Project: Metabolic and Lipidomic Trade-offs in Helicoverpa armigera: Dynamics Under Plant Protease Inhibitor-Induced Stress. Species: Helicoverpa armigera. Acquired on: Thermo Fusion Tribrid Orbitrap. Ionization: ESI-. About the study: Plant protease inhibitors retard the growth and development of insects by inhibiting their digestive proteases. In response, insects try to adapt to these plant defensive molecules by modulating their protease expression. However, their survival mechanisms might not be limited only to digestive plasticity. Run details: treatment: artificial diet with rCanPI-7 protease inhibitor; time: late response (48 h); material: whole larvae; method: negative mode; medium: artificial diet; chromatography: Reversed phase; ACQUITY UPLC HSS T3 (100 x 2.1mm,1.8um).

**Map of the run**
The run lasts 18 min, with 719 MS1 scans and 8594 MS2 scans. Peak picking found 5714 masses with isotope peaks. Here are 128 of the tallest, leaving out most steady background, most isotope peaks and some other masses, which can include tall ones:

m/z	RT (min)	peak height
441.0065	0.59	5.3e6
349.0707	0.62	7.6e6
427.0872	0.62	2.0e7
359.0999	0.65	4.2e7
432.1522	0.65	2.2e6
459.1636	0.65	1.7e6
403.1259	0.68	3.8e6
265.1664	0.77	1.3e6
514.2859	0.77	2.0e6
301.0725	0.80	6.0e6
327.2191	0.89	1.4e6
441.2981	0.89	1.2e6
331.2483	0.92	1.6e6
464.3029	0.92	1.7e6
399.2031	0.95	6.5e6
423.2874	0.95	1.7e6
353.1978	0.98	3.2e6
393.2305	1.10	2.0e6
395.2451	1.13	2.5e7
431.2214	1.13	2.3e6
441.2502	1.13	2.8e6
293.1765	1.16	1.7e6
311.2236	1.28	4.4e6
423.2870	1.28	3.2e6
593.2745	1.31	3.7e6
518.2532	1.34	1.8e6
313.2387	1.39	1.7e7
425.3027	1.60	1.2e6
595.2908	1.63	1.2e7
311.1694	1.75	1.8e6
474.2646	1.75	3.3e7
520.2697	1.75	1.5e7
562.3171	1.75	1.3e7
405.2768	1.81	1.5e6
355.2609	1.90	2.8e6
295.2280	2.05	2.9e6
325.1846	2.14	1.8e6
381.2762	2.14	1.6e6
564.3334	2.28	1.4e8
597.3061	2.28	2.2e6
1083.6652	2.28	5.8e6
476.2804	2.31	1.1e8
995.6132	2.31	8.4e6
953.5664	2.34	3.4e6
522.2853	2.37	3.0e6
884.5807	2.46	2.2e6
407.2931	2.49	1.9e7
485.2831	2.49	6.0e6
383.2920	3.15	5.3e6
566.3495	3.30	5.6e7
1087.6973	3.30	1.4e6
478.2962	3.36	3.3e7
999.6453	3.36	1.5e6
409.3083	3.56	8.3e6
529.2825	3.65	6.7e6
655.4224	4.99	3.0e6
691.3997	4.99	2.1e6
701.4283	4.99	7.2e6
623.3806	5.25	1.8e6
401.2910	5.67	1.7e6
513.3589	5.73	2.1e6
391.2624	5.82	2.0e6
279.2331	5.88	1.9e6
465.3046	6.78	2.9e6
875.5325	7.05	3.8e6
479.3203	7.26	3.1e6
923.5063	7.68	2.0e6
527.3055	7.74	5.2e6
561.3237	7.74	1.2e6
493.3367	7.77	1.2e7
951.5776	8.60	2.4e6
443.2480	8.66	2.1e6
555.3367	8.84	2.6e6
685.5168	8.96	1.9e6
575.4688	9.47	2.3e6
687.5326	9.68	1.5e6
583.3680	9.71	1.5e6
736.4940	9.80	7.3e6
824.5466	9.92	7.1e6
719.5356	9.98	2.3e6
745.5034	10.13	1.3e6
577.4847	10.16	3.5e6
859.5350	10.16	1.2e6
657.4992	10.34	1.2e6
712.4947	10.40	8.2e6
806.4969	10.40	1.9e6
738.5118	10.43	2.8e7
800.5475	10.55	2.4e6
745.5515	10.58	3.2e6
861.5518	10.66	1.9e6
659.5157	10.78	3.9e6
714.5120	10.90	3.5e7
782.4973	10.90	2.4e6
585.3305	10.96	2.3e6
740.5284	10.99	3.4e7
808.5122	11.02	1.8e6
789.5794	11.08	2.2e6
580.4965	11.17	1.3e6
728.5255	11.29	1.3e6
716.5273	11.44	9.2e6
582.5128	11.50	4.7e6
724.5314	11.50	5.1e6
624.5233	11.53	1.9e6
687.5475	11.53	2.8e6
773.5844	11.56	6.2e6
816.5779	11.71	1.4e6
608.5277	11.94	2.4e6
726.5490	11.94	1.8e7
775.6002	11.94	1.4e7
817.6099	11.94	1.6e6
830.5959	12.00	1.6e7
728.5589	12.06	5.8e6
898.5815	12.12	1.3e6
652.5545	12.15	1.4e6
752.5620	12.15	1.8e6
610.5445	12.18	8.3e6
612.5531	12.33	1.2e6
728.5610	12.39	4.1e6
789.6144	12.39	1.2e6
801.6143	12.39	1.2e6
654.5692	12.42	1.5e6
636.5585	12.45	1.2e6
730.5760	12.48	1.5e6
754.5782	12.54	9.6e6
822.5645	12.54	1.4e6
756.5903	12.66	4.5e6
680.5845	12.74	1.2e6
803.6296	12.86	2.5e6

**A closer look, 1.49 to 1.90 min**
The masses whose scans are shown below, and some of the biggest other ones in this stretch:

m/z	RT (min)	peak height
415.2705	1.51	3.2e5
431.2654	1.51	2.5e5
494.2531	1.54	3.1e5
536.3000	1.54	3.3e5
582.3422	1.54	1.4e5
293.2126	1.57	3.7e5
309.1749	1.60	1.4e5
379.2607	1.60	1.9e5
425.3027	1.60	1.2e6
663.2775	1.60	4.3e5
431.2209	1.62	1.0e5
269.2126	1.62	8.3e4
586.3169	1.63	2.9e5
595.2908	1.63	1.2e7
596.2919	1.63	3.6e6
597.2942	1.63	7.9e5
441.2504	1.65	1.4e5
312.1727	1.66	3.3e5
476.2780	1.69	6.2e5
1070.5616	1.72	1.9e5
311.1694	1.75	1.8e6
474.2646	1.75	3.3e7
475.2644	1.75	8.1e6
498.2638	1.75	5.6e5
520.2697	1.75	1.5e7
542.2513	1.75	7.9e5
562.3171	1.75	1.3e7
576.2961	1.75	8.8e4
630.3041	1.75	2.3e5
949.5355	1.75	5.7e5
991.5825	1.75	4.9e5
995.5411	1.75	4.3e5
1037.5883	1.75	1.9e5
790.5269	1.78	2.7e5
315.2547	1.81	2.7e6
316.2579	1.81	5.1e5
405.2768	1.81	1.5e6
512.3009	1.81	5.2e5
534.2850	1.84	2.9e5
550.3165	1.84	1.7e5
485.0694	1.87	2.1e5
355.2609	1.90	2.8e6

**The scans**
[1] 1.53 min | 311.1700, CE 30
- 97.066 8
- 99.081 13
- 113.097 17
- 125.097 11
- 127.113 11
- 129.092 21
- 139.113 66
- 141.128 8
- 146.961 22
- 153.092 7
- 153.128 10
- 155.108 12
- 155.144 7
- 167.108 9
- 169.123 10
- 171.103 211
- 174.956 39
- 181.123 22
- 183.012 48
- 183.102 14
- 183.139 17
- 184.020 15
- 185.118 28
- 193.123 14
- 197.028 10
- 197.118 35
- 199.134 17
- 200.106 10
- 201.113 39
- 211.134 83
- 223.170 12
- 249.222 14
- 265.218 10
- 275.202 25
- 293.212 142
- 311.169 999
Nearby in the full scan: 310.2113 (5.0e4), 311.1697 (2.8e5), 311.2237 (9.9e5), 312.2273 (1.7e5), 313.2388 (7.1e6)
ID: Tentative composition C17H27O3S-. The spectrum may be mixed.
Peaks:
99.081 = C6H11O-
113.097 = C7H13O-
125.097 = C8H13O-
127.113 = C8H15O-
129.092 = C7H13O2-
139.113 = C9H15O-
153.128 = C10H17O-
155.108 = C9H15O2-
167.108 = C10H15O2-
169.123 = C10H17O2-
171.103 = C9H15O3-
181.123 = C11H17O2-
183.012 = C8H7O3S-
183.102 = C10H15O3-
183.139 = C11H19O2-
185.118 = C10H17O3-
193.123 = C12H17O2-
197.028 = C9H9O3S-
197.118 = C11H17O3-
199.134 = C11H19O3-
211.134 = C12H19O3-
223.170 = C14H23O2- (C3H4OS lost)
311.169 = precursor

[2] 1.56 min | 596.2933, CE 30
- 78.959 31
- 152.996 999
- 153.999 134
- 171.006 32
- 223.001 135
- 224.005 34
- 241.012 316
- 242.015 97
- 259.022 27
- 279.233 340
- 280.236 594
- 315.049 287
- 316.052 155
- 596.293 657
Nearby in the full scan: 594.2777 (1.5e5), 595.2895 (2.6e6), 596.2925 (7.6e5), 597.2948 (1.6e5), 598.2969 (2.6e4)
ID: The ion is C27H48O12P-. Likely class: Glycerophospholipids. What was isolated is the M+1 isotope of that ion.

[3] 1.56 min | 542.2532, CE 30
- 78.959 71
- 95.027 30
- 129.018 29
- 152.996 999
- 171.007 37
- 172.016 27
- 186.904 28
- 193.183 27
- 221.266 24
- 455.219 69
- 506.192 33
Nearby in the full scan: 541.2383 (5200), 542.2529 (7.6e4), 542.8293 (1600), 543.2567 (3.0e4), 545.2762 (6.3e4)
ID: Probably LPS 18:2, C24H44NO9P, as [M+Na-2H]-. Another ion of the same compound would help confirm this.
Peaks:
78.959 = O3P-

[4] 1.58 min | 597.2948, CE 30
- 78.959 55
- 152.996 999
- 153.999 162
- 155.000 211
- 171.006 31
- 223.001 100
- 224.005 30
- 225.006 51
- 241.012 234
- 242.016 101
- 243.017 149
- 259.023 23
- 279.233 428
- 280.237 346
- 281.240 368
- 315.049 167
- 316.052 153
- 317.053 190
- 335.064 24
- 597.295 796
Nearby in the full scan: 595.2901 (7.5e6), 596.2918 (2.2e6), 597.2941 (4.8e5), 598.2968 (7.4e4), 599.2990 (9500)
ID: Not annotated.

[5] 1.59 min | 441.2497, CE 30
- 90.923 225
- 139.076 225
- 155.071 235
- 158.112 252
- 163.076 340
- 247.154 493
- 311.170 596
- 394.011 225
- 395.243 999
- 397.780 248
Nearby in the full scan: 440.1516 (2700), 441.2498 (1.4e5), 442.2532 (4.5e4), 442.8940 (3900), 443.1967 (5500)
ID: Tentative composition C23H37O8-.
Peaks:
139.076 = C8H11O2-
155.071 = C8H11O3-
163.076 = C10H11O2-
247.154 = C12H23O5-
311.170 = C13H27O8-
395.243 = C22H35O6- (CH2O2 lost)

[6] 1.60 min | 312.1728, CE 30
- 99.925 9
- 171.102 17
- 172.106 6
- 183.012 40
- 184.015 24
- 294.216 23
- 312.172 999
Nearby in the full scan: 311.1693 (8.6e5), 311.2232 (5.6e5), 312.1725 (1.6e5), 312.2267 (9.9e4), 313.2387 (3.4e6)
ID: Tentative composition C17H27O3S-. What was isolated is the M+1 isotope of that ion.

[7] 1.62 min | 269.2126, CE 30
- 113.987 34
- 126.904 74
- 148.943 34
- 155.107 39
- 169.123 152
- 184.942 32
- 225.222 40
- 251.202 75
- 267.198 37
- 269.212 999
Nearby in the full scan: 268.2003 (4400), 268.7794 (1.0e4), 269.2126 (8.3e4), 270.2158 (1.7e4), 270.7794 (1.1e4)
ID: The ion is C16H29O3-. Likely class: Fatty Acyls.
Peaks:
155.107 = C9H15O2-
169.123 = C10H17O2-
225.222 = C15H29O- (CO2 lost)
251.202 = C16H27O2- (H2O lost)
269.212 = precursor

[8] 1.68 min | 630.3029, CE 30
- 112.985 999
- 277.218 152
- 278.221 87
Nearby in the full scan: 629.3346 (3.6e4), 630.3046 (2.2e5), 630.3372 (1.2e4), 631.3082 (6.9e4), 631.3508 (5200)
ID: The ion is C28H50NNaO11P-. Another ion of the same compound would help confirm this.
Peaks:
112.985 = C2H2NaO4-
277.218 = C18H29O2-

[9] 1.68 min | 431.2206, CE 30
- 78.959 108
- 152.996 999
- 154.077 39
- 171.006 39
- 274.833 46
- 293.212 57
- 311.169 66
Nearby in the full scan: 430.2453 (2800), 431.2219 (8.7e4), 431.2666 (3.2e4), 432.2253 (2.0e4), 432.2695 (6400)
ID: Lipid LPA 18:3 (C21H37O7P, [M-H]-); chains and positions are not fixed.
Peaks:
78.959 = O3P-
152.996 = C3H6O5P-
293.212 = C18H29O3-

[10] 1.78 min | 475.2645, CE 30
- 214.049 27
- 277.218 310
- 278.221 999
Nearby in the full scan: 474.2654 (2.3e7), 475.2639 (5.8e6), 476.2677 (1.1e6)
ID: The ion is C23H41NO7P-. What was isolated is the M+1 isotope of that ion.

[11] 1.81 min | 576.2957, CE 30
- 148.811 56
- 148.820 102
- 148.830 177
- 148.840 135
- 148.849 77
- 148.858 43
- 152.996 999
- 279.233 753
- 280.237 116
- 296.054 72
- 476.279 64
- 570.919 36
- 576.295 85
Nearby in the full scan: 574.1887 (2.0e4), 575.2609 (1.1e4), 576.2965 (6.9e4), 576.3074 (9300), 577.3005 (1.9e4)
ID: Tentative composition C27H47NO10P-.
Peaks:
152.996 = C3H6O5P-
279.233 = C18H31O2-
296.054 = C9H15NO8P-
476.279 = C23H43NO7P-
576.295 = precursor

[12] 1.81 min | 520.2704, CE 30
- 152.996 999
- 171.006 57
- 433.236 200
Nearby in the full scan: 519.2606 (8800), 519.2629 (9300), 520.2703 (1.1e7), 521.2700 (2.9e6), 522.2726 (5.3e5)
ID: This mass peaks at the same time as that of scan 3, and together they fit one molecule, C24H44NO9P, as [M+Na-2H]- there and [M-H]- here. That would make the ion C24H43NO9P-.
Peaks:
152.996 = C3H6O5P-
171.006 = C3H8O6P-
433.236 = C21H38O7P- (C3H5NO2 lost)

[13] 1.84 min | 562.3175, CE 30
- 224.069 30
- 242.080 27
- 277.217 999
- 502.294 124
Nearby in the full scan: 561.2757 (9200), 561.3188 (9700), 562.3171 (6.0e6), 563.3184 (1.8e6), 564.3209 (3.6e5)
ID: Likely formula C26H48NO7P ([M+HCOO]-, ion C27H49NO9P-). Likely class: Glycerophospholipids.
Peaks:
277.217 = C18H29O2-
502.294 = C25H45NO7P- (C2H4O2 lost)

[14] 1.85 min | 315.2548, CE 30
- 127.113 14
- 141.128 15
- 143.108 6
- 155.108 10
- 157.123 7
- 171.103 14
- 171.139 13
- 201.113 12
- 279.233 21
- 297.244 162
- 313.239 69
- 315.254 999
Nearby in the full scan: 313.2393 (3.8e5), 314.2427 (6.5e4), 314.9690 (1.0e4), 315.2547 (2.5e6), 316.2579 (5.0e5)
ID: Putatively 9,10-Dihydroxystearic acid (C18H36O4, [M-H]-): C(CCCCCCC(=O)O)C(O)C(O)CCCCCCCC In shorthand, FA 18:0;O2. Chain isomers are possible.
Peaks:
127.113 = C8H15O-
141.128 = C9H17O-
155.108 = C9H15O2-
171.103 = C9H15O3-
171.139 = C10H19O2-
201.113 = C10H17O4-
279.233 = C18H31O2- (2 H2O lost)
297.244 = C18H33O3- (H2O lost)
315.254 = precursor

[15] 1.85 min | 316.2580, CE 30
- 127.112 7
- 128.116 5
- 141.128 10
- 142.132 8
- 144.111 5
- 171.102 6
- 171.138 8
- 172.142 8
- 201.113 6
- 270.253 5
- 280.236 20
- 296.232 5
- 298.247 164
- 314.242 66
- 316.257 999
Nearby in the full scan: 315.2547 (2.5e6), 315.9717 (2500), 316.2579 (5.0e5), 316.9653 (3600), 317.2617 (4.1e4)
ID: The ion is C18H35O4-. What was isolated is the M+1 isotope of that ion.

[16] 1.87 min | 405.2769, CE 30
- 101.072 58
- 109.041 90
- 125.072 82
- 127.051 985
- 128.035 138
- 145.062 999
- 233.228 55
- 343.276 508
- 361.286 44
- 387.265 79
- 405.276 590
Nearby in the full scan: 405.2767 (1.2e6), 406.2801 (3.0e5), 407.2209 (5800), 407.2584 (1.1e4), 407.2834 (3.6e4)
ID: The ion is C23H37N2O4-. Likely class: Carboxylic acids and derivatives.
Peaks:
101.072 = C4H9N2O-
109.041 = C5H5N2O-
125.072 = C6H9N2O-
127.051 = C5H7N2O2-
128.035 = C5H6NO3-
145.062 = C5H9N2O3-
233.228 = C17H29-
343.276 = C22H35N2O- (CH2O3 lost)
361.286 = C22H37N2O2- (CO2 lost)
387.265 = C23H35N2O3- (H2O lost)
405.276 = precursor

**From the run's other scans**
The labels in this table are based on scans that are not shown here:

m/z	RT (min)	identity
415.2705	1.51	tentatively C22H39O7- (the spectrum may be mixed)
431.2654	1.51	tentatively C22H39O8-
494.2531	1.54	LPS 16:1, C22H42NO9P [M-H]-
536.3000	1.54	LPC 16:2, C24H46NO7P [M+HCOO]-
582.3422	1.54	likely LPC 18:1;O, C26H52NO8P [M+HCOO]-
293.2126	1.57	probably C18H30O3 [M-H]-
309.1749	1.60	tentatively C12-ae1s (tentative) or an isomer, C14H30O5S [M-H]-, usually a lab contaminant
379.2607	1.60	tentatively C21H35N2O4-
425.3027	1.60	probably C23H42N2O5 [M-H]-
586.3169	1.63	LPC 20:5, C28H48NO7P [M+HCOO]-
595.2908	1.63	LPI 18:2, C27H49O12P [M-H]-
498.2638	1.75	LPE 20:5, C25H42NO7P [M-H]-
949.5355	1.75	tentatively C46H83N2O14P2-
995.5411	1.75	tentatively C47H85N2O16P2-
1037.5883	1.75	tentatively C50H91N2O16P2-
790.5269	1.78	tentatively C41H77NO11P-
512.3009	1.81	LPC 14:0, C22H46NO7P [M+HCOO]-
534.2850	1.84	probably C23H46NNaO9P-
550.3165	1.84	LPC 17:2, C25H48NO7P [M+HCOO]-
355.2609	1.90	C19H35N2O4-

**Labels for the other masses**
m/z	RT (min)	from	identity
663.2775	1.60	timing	probably [M-H+HCOONa]- of the molecule that gives 595.2908 (LPI 18:2)
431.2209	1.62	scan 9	LPA 18:3, C21H37O7P [M-H]-
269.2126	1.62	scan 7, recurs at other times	C16H29O3- (perhaps background, or a peak's tail)
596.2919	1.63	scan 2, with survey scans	probably an isotope peak of 595.2908
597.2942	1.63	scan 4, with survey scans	probably an isotope peak of 595.2908
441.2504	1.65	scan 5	tentatively C23H37O8-
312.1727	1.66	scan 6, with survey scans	probably an isotope peak of 311.1694
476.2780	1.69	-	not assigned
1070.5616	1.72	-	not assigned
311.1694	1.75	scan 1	tentatively C17H27O3S- (the spectrum may be mixed)
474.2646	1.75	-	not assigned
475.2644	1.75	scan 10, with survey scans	probably an isotope peak of 474.2646
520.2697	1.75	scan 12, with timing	probably [M-H]- of the molecule that gives 542.2513 (likely LPS 18:2)
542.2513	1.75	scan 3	likely LPS 18:2, C24H44NO9P [M+Na-2H]-
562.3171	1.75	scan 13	probably C26H48NO7P [M+HCOO]-
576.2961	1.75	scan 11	tentatively C27H47NO10P-
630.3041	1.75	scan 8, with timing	probably [M+HCOO+HCOONa]- of the molecule that gives 562.3171 (C26H48NO7P)
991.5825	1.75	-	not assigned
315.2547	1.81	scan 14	putatively 9,10-Dihydroxystearic acid or an isomer, C18H36O4 [M-H]-
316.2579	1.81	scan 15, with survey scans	probably an isotope peak of 315.2547
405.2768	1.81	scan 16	C23H37N2O4-
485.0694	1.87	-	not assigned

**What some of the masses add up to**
- At 1.63 min, 2 masses probably come from one molecule, LPI 18:2 (C27H49O12P): 595.2908 [M-H]- and 663.2775 [M-H+HCOONa]-.
- At 1.75 min, 2 masses probably come from one molecule, likely LPS 18:2 (C24H44NO9P): 542.2513 [M+Na-2H]- and 520.2697 [M-H]-.
- At 1.75 min, 2 masses probably come from one molecule, C26H48NO7P: 562.3171 [M+HCOO]- and 630.3041 [M+HCOO+HCOONa]-.